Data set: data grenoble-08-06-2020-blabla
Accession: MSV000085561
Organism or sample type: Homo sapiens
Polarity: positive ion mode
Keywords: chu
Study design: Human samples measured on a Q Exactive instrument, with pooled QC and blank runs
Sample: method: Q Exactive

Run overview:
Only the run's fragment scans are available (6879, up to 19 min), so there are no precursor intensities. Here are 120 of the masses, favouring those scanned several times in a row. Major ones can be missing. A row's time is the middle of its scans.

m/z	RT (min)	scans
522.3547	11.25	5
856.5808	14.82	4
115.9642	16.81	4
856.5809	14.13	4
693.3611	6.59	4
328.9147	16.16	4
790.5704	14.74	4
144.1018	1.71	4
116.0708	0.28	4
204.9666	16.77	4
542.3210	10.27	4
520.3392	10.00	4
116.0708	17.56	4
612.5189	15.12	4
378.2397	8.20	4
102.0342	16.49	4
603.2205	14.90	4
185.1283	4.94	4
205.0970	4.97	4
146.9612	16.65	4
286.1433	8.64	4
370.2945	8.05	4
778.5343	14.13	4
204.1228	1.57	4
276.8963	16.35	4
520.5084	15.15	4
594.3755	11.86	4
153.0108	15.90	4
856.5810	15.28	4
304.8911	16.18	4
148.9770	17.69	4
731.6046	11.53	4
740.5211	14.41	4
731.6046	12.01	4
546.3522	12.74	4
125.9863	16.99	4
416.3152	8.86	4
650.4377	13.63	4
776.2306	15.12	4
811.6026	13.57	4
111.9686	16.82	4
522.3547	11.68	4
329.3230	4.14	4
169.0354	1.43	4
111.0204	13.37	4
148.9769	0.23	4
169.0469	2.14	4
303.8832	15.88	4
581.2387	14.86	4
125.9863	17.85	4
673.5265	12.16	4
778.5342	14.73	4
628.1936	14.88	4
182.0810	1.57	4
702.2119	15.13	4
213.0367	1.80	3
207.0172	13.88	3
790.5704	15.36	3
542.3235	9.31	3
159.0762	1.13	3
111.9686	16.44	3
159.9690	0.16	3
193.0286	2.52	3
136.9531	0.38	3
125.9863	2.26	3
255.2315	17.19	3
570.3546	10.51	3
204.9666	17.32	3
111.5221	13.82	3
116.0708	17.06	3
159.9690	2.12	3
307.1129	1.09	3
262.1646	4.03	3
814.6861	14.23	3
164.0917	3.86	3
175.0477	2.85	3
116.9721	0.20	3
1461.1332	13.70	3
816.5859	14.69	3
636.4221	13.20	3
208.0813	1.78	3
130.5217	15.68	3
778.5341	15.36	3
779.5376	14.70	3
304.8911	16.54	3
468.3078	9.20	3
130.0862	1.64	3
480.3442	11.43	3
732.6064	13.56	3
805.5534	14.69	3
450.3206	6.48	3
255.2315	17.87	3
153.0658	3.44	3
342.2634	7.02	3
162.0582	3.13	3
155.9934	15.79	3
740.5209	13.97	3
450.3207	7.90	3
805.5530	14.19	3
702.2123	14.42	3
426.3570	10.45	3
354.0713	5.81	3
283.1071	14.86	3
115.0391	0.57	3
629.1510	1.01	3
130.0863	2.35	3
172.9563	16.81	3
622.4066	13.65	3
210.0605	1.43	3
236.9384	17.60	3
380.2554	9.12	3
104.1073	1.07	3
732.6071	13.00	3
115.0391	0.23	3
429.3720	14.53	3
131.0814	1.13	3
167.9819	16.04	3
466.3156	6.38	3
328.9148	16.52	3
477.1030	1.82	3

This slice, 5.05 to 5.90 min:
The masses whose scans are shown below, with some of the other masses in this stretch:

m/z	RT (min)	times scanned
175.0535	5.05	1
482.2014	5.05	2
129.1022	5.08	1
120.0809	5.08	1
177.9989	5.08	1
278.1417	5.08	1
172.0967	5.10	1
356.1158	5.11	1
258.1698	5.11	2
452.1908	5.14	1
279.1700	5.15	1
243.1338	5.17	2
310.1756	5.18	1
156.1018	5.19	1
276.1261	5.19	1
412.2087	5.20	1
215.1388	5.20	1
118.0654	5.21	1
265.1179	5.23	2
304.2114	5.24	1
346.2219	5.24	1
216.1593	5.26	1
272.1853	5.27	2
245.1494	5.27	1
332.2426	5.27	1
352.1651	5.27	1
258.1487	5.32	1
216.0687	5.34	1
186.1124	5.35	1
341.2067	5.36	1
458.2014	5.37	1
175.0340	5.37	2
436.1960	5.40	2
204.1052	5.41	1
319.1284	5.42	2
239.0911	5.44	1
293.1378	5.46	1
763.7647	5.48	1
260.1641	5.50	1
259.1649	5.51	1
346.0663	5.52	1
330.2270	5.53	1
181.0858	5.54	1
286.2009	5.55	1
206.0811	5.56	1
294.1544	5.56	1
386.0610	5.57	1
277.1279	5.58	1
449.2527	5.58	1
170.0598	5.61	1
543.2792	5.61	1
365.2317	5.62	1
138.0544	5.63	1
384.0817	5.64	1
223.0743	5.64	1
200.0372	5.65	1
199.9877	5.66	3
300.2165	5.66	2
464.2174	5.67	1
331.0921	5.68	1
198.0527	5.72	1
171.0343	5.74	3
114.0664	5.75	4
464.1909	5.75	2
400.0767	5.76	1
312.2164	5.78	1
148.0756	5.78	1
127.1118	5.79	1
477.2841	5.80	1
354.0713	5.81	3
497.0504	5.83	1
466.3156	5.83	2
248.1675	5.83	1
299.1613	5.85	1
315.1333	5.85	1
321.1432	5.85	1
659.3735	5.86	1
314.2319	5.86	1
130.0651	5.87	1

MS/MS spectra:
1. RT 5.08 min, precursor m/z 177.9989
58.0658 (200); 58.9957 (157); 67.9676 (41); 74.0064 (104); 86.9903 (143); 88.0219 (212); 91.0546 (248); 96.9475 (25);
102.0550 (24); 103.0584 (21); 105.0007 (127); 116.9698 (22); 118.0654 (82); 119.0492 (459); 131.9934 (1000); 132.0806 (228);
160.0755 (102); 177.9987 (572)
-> Best ion formula, uncertain: C5H8NO2S2+. This spectrum alone may not be enough to confirm it. Confidence 0.83.
Annotated peaks:
  58.0658 C3H8N+
  58.9957 C2H3S+
  74.0064 C2H4NS+
  86.9903 C3H3OS+ loss of C2H5NOS
  88.0219 C3H6NS+ loss of C2H2O2S
  105.0007 C3H5O2S+ loss of C2H3NS
  131.9934 C4H6NS2+ loss of CH2O2
  177.9987 C5H8NO2S2+ precursor
Possible structures for C5H7NO2S2 [M+H]+ (probability):
  CSC1=NC(C(=O)O)CS1 (in silico), p=0.11
  something else, p=0.89

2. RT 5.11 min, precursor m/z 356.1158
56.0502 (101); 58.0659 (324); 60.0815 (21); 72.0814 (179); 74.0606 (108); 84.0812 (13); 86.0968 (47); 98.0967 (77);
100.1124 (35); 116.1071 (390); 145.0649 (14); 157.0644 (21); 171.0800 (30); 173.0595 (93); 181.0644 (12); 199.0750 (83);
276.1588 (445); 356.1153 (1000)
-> Neutral formula C16H21NO6S ([M+H]+); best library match 4-Hydroxypropanolol-sulfate, SMILES CC(C)NCC(O)COc1ccc(OS(=O)(=O)O)c2ccccc12. Compound class: Benzenoids / Naphthalenes.
Annotated peaks:
  56.0502 C3H6N+
  58.0659 C3H8N+
  60.0815 C3H10N+
  72.0814 C4H10N+ from *CNC(C)C
  74.0606 C3H8NO+
  84.0812 C5H10N+
  86.0968 C5H12N+
  98.0967 C6H12N+
  100.1124 C6H14N+
  116.1071 C6H14NO+ from *CC(O)CNC(C)C
  145.0649 C10H9O+
  157.0644 C11H9O+
  171.0800 C12H11O+
  173.0595 C11H9O2+
  181.0644 C13H9O+
  199.0750 C13H11O2+
  356.1153 C16H22NO6S+ precursor

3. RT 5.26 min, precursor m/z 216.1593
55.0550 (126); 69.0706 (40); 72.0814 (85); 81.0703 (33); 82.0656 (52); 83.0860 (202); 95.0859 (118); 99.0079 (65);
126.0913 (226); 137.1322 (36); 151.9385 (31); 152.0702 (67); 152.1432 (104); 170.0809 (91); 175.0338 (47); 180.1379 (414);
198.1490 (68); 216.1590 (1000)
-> The ion is C11H22NO3+. Confidence 1.00.
Annotated peaks:
  55.0550 C4H7+
  69.0706 C5H9+
  72.0814 C4H10N+
  81.0703 C6H9+
  82.0656 C5H8N+
  83.0860 C6H11+
  95.0859 C7H11+
  99.0079 C4H3O3+
  126.0913 C7H12NO+ loss of C4H10O2
  137.1322 C10H17+ loss of CH5NO3
  152.1432 C10H18N+ loss of CH2O2 + H2O
  180.1379 C11H18NO+ loss of 2 H2O
  198.1490 C11H20NO2+ loss of H2O
  216.1590 C11H22NO3+ precursor

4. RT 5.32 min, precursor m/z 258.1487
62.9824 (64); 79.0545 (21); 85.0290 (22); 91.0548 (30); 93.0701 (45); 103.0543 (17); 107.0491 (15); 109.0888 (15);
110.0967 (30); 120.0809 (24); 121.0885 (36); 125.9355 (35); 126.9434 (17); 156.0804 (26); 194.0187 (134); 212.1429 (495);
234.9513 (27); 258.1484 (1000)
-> The ion is C16H20NO2+. Confidence 0.94.
Annotated peaks:
  79.0545 C6H7+
  85.0290 C4H5O2+
  91.0548 C7H7+
  93.0701 C7H9+
  110.0967 C7H12N+
  120.0809 C8H10N+
  156.0804 C11H10N+
  212.1429 C15H18N+ loss of CH2O2
  258.1484 C16H20NO2+ precursor

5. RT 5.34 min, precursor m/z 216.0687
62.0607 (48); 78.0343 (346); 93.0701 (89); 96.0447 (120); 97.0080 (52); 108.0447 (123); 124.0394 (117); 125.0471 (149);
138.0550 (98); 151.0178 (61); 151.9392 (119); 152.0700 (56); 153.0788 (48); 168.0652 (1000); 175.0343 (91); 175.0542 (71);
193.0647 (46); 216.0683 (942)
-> The ion is C9H14NO3S+. This ion alone may not settle the call. Confidence 0.90.
Annotated peaks:
  62.0607 C2H8NO+
  78.0343 C5H4N+
  93.0701 C7H9+
  96.0447 C5H6NO+
  108.0447 C6H6NO+
  124.0394 C6H6NO2+ loss of C3H8OS
  125.0471 C6H7NO2+•
  138.0550 C7H8NO2+ loss of C2H6OS
  152.0700 C8H10NO2+ loss of CH4OS
  168.0652 C8H10NO3+ loss of CH4S
  216.0683 C9H14NO3S+ precursor

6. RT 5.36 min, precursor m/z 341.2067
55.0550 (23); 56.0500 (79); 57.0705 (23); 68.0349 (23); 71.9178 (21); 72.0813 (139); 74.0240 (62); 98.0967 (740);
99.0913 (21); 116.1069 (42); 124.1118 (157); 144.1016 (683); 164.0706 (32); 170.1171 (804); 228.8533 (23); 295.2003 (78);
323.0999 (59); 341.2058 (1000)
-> Perindoprilat, CCCC(NC(C)C(=O)N1C(C(=O)O)CC2CCCCC21)C(=O)O or a close isomer (C17H28N2O5, [M+H]+). Confidence 0.98. Class: Carboxylic acids and derivatives.
Annotated peaks:
  56.0500 C3H6N+
  72.0813 C4H10N+
  74.0240 C2H4NO2+
  98.0967 C6H12N+
  116.1069 C6H14NO+
  124.1118 C8H14N+
  144.1016 C7H14NO2+
  170.1171 C9H16NO2+
  341.2058 C17H29N2O5+ precursor

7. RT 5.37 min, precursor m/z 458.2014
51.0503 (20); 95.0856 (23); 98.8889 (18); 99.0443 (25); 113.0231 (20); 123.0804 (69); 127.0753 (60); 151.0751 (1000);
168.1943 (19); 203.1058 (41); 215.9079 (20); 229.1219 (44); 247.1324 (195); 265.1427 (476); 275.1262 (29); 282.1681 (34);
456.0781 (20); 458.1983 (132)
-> C21H32NO10+; most likely C21H28O10 as [M+NH4]+. No structure assigned. Confidence 0.97. Class: Organooxygen compounds.
Annotated peaks:
  123.0804 C8H11O+
  127.0753 C7H11O2+
  151.0751 C9H11O2+
  229.1219 C15H17O2+
  247.1324 C15H19O3+
  458.1983 C21H32NO10+ precursor
Possible structures for C21H28O10 [M+NH4]+ (probability):
  gamma-CEHC glucuronide, Cc1c(OC2OC(C(=O)O)C(O)C(O)C2O)cc2c(c1C)OC(C)(CCC(=O)O)CC2, p=0.22
  something else, p=0.78

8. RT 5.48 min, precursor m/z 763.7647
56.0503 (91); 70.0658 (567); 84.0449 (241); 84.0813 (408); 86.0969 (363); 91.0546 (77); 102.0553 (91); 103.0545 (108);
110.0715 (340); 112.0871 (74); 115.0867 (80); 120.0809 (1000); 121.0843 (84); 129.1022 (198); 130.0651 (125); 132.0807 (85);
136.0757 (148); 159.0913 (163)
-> Small ions: 136.0757 C8H10NO+, 132.0807 C9H10N+, 130.0651 C9H8N+, 129.1022 C6H13N2O+, 120.0809 C8H10N+, 115.0867 C5H11N2O+, 112.0871 C5H10N3+, 110.0715 C5H8N3+, 103.0545 C8H7+, 102.0553 C4H8NO2+, 91.0546 C7H7+, 86.0969 C5H12N+, 84.0813 C5H10N+, 84.0449 C4H6NO+.

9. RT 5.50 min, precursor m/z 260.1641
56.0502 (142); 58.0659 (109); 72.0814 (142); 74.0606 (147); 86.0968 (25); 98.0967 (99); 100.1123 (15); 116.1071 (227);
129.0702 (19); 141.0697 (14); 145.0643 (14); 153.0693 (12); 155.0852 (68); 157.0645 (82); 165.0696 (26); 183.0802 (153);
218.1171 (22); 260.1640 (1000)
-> The ion is C16H22NO2+. Confidence 1.00. Class: Naphthalenes.
Annotated peaks:
  56.0502 C3H6N+
  58.0659 C3H8N+
  72.0814 C4H10N+
  74.0606 C3H8NO+
  86.0968 C5H12N+
  98.0967 C6H12N+
  100.1123 C6H14N+
  116.1071 C6H14NO+
  129.0702 C10H9+
  141.0697 C11H9+
  145.0643 C10H9O+
  155.0852 C12H11+
  157.0645 C11H9O+
  165.0696 C13H9+
  183.0802 C13H11O+
  218.1171 C13H16NO2+ loss of C3H6
  260.1640 C16H22NO2+ precursor

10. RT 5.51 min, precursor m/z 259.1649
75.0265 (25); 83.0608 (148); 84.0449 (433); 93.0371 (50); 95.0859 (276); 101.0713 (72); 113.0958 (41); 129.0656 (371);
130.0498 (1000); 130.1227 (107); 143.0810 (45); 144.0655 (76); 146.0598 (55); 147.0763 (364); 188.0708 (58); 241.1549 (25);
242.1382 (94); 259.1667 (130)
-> Tentatively 4-methylhexanoylglutamine, CCC(C)CCC(=O)NC(CCC(N)=O)C(=O)O or a related isomer (C12H22N2O4, [M+H]+). Confidence 0.52. Class: Carboxylic acids and derivatives.
Annotated peaks:
  83.0608 C4H7N2+
  84.0449 C4H6NO+
  95.0859 C7H11+
  101.0713 C4H9N2O+
  113.0958 C7H13O+
  129.0656 C5H9N2O2+
  130.0498 C5H8NO3+
  130.1227 C7H16NO+
  143.0810 C6H11N2O2+
  144.0655 C6H10NO3+
  146.0598 C9H8NO+
  147.0763 C5H11N2O3+
  242.1382 C12H20NO4+ loss of NH3
  259.1667 C12H23N2O4+ precursor

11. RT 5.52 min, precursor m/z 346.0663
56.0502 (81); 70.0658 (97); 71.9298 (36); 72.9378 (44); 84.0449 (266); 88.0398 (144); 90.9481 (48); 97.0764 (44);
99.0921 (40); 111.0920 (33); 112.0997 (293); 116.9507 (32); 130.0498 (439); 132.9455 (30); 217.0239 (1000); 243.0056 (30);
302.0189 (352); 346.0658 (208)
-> Neutral losses: C5H7NO3 to 217.0239. Small ions: 130.0498 C5H8NO3+, 88.0398 C3H6NO2+, 84.0449 C4H6NO+, 70.0658 C4H8N+.

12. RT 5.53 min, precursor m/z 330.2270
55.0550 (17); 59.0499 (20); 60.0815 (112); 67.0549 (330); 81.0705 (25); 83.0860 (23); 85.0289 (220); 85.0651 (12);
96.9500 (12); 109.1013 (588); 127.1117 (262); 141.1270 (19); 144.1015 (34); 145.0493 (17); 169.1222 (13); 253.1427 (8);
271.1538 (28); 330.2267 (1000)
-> C17H32NO5+; most likely C17H31NO5 as [M+H]+. No structure assigned. Confidence 0.90.
Annotated peaks:
  60.0815 C3H10N+
  67.0549 C5H7+
  81.0705 C6H9+
  85.0289 C4H5O2+
  109.1013 C8H13+
  127.1117 C8H15O+
  144.1015 C7H14NO2+
  271.1538 C14H23O5+ loss of C3H9N
  330.2267 C17H32NO5+ precursor

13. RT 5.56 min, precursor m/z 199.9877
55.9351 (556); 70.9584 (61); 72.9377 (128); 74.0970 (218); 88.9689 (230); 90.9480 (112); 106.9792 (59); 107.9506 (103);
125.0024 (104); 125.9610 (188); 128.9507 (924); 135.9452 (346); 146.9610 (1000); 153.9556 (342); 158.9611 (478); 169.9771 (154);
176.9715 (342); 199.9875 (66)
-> Likely inorganic or metal-containing ion. Confidence 0.80.

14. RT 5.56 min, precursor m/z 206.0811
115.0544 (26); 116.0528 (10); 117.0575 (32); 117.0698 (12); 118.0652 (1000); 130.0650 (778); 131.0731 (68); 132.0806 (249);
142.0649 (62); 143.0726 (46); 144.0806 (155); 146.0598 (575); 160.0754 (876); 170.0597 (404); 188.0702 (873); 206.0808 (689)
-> Indolelactic acid, C11H11NO3, [M+H]+, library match (level 2). SMILES O=C(O)C(O)Cc1c[nH]c2ccccc12. Class: Organoheterocyclic compounds > Indoles and derivatives.
Annotated peaks:
  115.0544 C9H7+ loss of C2H5NO3
  118.0652 C8H8N+ from *c1c[nH]c2ccccc12
  130.0650 C9H8N+ indolylmethyl (quinolinium)
  132.0806 C9H10N+ from *Cc1c[nH]c2ccccc12
  142.0649 C10H8N+ loss of CH2O2 + H2O
  144.0806 C10H10N+ loss of CH2O3
  146.0598 C9H8NO+ loss of C2H4O2
  160.0754 C10H10NO+ loss of CH2O2
  170.0597 C11H8NO+ loss of 2 H2O
  188.0702 C11H10NO2+ loss of H2O
  206.0808 C11H12NO3+ precursor

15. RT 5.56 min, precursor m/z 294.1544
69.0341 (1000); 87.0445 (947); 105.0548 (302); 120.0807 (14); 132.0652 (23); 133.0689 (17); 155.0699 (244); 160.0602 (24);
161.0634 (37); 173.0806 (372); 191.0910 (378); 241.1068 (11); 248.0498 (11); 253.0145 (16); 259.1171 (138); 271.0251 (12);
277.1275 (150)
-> Likely 3R-[3R-(3R-Hydroxybutyryloxy)-butyryloxy)buteric acid, CC(O)CC(=O)OC(C)CC(=O)OC(C)CC(=O)O (C12H20O7, [M+NH4]+). Confidence 0.71.
Annotated peaks:
  69.0341 C4H5O+
  87.0445 C4H7O2+
  105.0548 C4H9O3+
  155.0699 C8H11O3+
  173.0806 C8H13O4+
  191.0910 C8H15O5+
Possible structures for C12H20O7 [M+NH4]+ (probability):
  3R-[3R-(3R-Hydroxybutyryloxy)-butyryloxy)buteric acid, CC(O)CC(=O)OC(C)CC(=O)OC(C)CC(=O)O, p=0.71
  2-[3-(4-hydroxybutanoyloxy)butanoyloxy]butanoic acid, CCC(OC(=O)CC(C)OC(=O)CCCO)C(=O)O, p=0.04
  something else, p=0.25

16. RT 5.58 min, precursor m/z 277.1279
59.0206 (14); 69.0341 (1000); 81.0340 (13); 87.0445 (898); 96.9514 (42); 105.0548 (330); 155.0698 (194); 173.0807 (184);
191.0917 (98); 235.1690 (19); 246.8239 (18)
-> Comes out with scan 15, and together they fit one molecule, C12H20O7, as [M+NH4]+ there and [M+H]+ here. Likely 3R-[3R-(3R-Hydroxybutyryloxy)-butyryloxy)buteric acid, CC(O)CC(=O)OC(C)CC(=O)OC(C)CC(=O)O (C12H20O7, [M+H]+). Confidence 0.76. Class: Carboxylic acids and derivatives.
Annotated peaks:
  69.0341 C4H5O+
  87.0445 C4H7O2+
  105.0548 C4H9O3+
  155.0698 C8H11O3+
  173.0807 C8H13O4+
  191.0917 C8H15O5+ loss of C4H6O2
Possible structures for C12H20O7 [M+H]+ (probability):
  3R-[3R-(3R-Hydroxybutyryloxy)-butyryloxy)buteric acid, CC(O)CC(=O)OC(C)CC(=O)OC(C)CC(=O)O, p=0.76
  something else, p=0.24

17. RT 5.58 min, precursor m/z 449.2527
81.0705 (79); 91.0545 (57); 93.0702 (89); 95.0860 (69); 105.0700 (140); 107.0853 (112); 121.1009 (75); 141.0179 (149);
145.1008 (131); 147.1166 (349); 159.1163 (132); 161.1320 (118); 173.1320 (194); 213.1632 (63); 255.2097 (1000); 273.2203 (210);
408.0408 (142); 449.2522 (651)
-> The ion is C25H37O7+.

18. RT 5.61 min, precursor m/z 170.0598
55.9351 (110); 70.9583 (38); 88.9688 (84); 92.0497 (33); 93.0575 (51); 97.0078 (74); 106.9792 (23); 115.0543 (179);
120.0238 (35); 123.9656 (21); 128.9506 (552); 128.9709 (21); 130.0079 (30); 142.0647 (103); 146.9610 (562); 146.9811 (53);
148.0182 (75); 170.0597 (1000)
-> Comes out with scan 14, and together they fit one molecule, C11H11NO3, as [M+H]+ there and [M+H-2H2O]+ here. So this ion is probably C11H8NO+.

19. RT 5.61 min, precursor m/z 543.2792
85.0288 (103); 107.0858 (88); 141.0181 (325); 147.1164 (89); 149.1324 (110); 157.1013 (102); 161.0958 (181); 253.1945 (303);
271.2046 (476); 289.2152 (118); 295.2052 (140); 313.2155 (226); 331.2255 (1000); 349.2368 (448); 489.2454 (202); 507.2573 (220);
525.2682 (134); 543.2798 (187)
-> C27H43O11+; most likely C27H42O11 as [M+H]+. No structure assigned.

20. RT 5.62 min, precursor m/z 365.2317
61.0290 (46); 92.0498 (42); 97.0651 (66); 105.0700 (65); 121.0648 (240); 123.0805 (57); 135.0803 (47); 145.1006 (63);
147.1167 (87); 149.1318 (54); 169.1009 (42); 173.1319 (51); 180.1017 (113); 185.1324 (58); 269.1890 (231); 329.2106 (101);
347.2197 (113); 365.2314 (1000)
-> C21H33O5+; most likely C21H32O5 as [M+H]+. No structure assigned. Confidence 0.78.
Annotated peaks:
  61.0290 C2H5O2+
  97.0651 C6H9O+
  105.0700 C8H9+
  121.0648 C8H9O+
  123.0805 C8H11O+
  135.0803 C9H11O+
  145.1006 C11H13+
  147.1167 C11H15+
  149.1318 C11H17+
  169.1009 C13H13+
  173.1319 C13H17+
  185.1324 C14H17+
  365.2314 C21H33O5+ precursor
Possible structures for C21H32O5 [M+H]+ (probability):
  20alpha-Dihydrocortisol, CC12CCC(=O)C=C1CCC1C2C(O)CC2(C)C1CCC2(O)C(O)CO, p=0.45
  CC12C(=CC(=O)CC1O)CCC1C2CCC2(C)C1CCC2(O)C(O)CO, p=0.07
  something else, p=0.48

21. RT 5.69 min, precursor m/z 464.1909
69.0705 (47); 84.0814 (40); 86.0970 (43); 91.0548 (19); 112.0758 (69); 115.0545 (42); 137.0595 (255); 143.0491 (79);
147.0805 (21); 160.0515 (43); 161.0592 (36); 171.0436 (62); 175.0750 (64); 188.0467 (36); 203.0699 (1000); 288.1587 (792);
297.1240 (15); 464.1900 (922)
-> The ion is C23H30NO9+. Confidence 1.00. Class: Organooxygen compounds.
Annotated peaks:
  69.0705 C5H9+
  86.0970 C5H12N+
  112.0758 C6H10NO+
  115.0545 C9H7+
  137.0595 C8H9O2+
  143.0491 C10H7O+
  171.0436 C11H7O2+
  175.0750 C11H11O2+
  203.0699 C12H11O3+
  464.1900 C23H30NO9+ precursor

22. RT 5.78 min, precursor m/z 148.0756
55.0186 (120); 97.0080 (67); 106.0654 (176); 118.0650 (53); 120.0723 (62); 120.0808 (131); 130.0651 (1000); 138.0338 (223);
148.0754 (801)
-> The ion is C9H10NO+. Confidence 1.00.
Annotated peaks:
  55.0186 C3H3O+ loss of C6H7N
  106.0654 C7H8N+ loss of C2H2O
  118.0650 C8H8N+ loss of CH2O
  120.0808 C8H10N+ loss of CO
  130.0651 C9H8N+ loss of H2O
  148.0754 C9H10NO+ precursor

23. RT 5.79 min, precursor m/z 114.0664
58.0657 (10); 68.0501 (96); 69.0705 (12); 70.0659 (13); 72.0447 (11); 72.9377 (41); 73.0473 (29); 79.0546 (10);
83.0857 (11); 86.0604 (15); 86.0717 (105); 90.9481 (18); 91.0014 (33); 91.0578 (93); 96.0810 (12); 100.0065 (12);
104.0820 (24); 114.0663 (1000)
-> Best ion formula, uncertain: C4H8N3O+. This scan alone may not settle the call.

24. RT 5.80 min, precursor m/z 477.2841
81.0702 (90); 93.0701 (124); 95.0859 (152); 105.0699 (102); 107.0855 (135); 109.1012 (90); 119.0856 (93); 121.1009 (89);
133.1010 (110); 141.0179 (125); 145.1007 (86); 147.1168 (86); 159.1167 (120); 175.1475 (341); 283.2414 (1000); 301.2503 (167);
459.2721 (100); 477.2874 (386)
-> Best ion formula, uncertain: C27H41O7+.

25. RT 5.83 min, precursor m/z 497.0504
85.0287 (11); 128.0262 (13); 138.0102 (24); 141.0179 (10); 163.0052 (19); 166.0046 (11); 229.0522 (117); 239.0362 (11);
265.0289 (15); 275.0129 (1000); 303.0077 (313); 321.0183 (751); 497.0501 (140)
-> The ion is C21H19Cl2N2O8+.

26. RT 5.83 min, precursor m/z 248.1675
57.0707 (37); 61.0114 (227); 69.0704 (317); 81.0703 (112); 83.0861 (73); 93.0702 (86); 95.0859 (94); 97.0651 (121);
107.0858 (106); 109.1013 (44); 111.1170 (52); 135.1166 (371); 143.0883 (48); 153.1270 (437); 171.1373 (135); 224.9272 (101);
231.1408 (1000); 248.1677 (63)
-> The ion is C12H26NO2S+. Confidence 0.98.
Annotated peaks:
  61.0114 C2H5S+
  69.0704 C5H9+
  81.0703 C6H9+
  83.0861 C6H11+
  93.0702 C7H9+
  95.0859 C7H11+
  97.0651 C6H9O+
  107.0858 C8H11+
  109.1013 C8H13+
  111.1170 C8H15+
  135.1166 C10H15+
  143.0883 C8H15S+
  153.1270 C10H17O+
  248.1677 C12H26NO2S+ precursor

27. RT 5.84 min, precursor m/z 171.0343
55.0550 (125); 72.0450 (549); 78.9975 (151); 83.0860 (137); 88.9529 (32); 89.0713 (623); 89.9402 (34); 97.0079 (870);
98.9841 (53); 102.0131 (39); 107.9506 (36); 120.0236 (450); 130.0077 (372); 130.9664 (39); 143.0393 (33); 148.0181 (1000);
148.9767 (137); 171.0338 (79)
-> No annotation.

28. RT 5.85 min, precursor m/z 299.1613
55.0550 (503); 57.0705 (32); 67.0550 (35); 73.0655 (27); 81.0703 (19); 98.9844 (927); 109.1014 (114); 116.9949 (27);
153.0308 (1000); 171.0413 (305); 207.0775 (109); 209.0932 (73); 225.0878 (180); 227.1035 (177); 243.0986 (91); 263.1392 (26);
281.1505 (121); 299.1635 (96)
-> C12H28O6P+; most likely C12H27O6P as [M+H]+. No structure assigned. Confidence 0.78. Class: Organic phosphoric acids and derivatives.
Annotated peaks:
  55.0550 C4H7+
  98.9844 H4O4P+
  109.1014 C8H13+
  153.0308 C4H10O4P+
  171.0413 C4H12O5P+
  209.0932 C8H18O4P+ loss of C4H10O2
  299.1635 C12H28O6P+ precursor
Possible structures for C12H27O6P [M+H]+ (probability):
  butyl bis(3-hydroxybutyl) phosphate, CCCCOP(=O)(OCCC(C)O)OCCC(C)O, p=0.16
  CCCCOP(=O)(OCC(O)CC)OCC(O)CC (in silico), p=0.05
  something else, p=0.79

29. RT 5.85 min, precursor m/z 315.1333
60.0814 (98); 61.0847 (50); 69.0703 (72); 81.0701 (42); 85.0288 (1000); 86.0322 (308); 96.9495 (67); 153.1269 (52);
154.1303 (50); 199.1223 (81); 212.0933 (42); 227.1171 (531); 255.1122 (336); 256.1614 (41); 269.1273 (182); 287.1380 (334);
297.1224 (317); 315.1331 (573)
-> The ion is C17H19N2O4+. This scan alone may not settle the call.

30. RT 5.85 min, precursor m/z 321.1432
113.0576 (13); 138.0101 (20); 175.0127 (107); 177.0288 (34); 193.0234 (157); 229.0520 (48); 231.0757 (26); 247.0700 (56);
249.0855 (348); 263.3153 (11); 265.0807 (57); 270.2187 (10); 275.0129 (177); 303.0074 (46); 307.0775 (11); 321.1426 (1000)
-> Appears at about the same time as scan 28, and together they fit one molecule, C12H27O6P, as [M+H]+ there and [M+Na]+ here. So this ion is probably C12H27NaO6P+.

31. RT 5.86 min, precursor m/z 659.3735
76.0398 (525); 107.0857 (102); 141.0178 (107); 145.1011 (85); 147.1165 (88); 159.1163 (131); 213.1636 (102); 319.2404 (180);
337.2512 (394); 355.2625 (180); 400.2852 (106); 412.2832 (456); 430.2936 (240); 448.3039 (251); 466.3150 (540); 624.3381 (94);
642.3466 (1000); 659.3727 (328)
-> The ion is C32H55N2O12+. Confidence 0.98. Class: Steroids and steroid derivatives.
Annotated peaks:
  76.0398 C2H6NO2+
  107.0857 C8H11+
  141.0178 C6H5O4+
  145.1011 C11H13+
  147.1165 C11H15+
  159.1163 C12H15+
  213.1636 C16H21+
  400.2852 C25H38NO3+
  412.2832 C23H40O6+•
  624.3381 C32H50NO11+ loss of H2O + NH3
  659.3727 C32H55N2O12+ precursor

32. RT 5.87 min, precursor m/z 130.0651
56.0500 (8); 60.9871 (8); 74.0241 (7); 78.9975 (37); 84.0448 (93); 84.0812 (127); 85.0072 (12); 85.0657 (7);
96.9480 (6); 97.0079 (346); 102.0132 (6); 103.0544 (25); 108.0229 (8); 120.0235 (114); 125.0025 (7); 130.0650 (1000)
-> The ion is C9H8N+.

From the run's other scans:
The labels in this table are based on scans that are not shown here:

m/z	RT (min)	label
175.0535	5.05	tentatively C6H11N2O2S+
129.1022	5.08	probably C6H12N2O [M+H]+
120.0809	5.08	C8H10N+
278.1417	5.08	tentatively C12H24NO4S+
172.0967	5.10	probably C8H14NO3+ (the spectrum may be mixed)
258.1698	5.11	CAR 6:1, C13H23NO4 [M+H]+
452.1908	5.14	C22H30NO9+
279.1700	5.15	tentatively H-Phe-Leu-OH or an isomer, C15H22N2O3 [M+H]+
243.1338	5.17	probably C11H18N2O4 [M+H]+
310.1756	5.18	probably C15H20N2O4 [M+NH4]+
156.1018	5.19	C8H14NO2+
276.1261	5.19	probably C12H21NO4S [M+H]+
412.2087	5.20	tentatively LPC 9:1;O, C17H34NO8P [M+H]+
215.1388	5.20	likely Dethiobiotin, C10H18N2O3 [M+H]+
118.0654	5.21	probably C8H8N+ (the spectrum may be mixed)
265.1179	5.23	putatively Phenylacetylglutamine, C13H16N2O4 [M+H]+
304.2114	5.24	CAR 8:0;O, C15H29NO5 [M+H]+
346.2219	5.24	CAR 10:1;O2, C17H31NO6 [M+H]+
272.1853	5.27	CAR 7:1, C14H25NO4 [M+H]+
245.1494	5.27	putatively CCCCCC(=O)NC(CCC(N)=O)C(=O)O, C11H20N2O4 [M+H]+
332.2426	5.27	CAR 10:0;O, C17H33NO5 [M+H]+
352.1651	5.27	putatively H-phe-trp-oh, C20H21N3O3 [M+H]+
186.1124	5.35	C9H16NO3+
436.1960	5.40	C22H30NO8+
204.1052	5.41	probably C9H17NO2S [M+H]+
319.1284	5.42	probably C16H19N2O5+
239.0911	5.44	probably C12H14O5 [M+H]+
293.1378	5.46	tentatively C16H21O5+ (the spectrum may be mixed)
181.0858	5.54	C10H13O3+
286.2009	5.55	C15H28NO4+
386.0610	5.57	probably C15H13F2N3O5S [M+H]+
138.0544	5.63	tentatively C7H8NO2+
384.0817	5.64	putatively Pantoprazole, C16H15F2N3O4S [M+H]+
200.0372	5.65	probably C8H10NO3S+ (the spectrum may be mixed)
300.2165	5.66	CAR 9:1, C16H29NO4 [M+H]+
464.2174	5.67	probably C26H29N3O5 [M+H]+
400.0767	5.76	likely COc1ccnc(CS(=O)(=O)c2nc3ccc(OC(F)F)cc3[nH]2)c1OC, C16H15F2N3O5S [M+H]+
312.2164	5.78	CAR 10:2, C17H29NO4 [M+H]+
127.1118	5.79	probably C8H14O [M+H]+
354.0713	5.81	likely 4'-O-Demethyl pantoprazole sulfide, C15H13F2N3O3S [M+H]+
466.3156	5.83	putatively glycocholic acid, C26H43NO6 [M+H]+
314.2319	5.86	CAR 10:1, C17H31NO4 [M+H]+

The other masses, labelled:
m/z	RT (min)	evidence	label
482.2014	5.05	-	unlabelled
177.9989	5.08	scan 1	tentatively C5H8NO2S2+
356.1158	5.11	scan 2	putatively 4-Hydroxypropanolol-sulfate, C16H21NO6S [M+H]+
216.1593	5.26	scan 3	C11H22NO3+
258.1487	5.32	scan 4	C16H20NO2+
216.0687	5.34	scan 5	probably C9H14NO3S+
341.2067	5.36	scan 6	Perindoprilat or an isomer, C17H28N2O5 [M+H]+
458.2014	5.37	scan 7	probably C21H28O10 [M+NH4]+
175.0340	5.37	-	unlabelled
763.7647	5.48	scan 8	unlabelled
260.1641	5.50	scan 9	C16H22NO2+
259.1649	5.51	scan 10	tentatively 4-methylhexanoylglutamine or an isomer, C12H22N2O4 [M+H]+
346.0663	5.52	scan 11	unlabelled
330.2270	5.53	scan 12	probably C17H31NO5 [M+H]+
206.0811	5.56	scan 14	putatively Indolelactic acid, C11H11NO3 [M+H]+
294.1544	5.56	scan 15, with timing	probably [M+NH4]+ of the molecule that gives 277.1279 (C12H20O7)
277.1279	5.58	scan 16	likely 3R-[3R-(3R-Hydroxybutyryloxy)-butyryloxy)buteric acid, C12H20O7 [M+H]+
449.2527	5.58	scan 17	probably C25H37O7+
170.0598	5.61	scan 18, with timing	probably [M+H-2H2O]+ of the molecule that gives 206.0811 (putatively Indolelactic acid)
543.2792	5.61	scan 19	probably C27H42O11 [M+H]+
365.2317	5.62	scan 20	probably C21H32O5 [M+H]+
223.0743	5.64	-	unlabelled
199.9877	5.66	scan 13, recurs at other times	probably an inorganic or metal-containing ion (perhaps background, or a peak's tail)
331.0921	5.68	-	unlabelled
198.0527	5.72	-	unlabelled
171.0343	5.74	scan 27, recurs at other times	unlabelled (perhaps background, or a peak's tail)
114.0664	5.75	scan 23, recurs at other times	tentatively C4H8N3O+ (perhaps background, or a peak's tail)
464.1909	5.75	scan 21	C23H30NO9+
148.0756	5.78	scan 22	C9H10NO+
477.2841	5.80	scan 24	tentatively C27H41O7+
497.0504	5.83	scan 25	probably C21H19Cl2N2O8+
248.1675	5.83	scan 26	C12H26NO2S+
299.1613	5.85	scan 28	probably C12H27O6P [M+H]+
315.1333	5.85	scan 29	probably C17H19N2O4+
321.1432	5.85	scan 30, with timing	probably [M+Na]+ of the molecule that gives 299.1613 (C12H27O6P)
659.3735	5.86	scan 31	C32H55N2O12+
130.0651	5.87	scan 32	probably C9H8N+

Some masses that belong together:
- At 5.56 min, 2 masses probably come from one molecule, putatively Indolelactic acid (C11H11NO3): 206.0811 [M+H]+ and 170.0598 [M+H-2H2O]+.
- At 5.58 min, 2 masses probably come from one molecule, likely 3R-[3R-(3R-Hydroxybutyryloxy)-butyryloxy)buteric acid (C12H20O7): 277.1279 [M+H]+ and 294.1544 [M+NH4]+.
- At 5.85 min, 2 masses probably come from one molecule, C12H27O6P: 299.1613 [M+H]+ and 321.1432 [M+Na]+.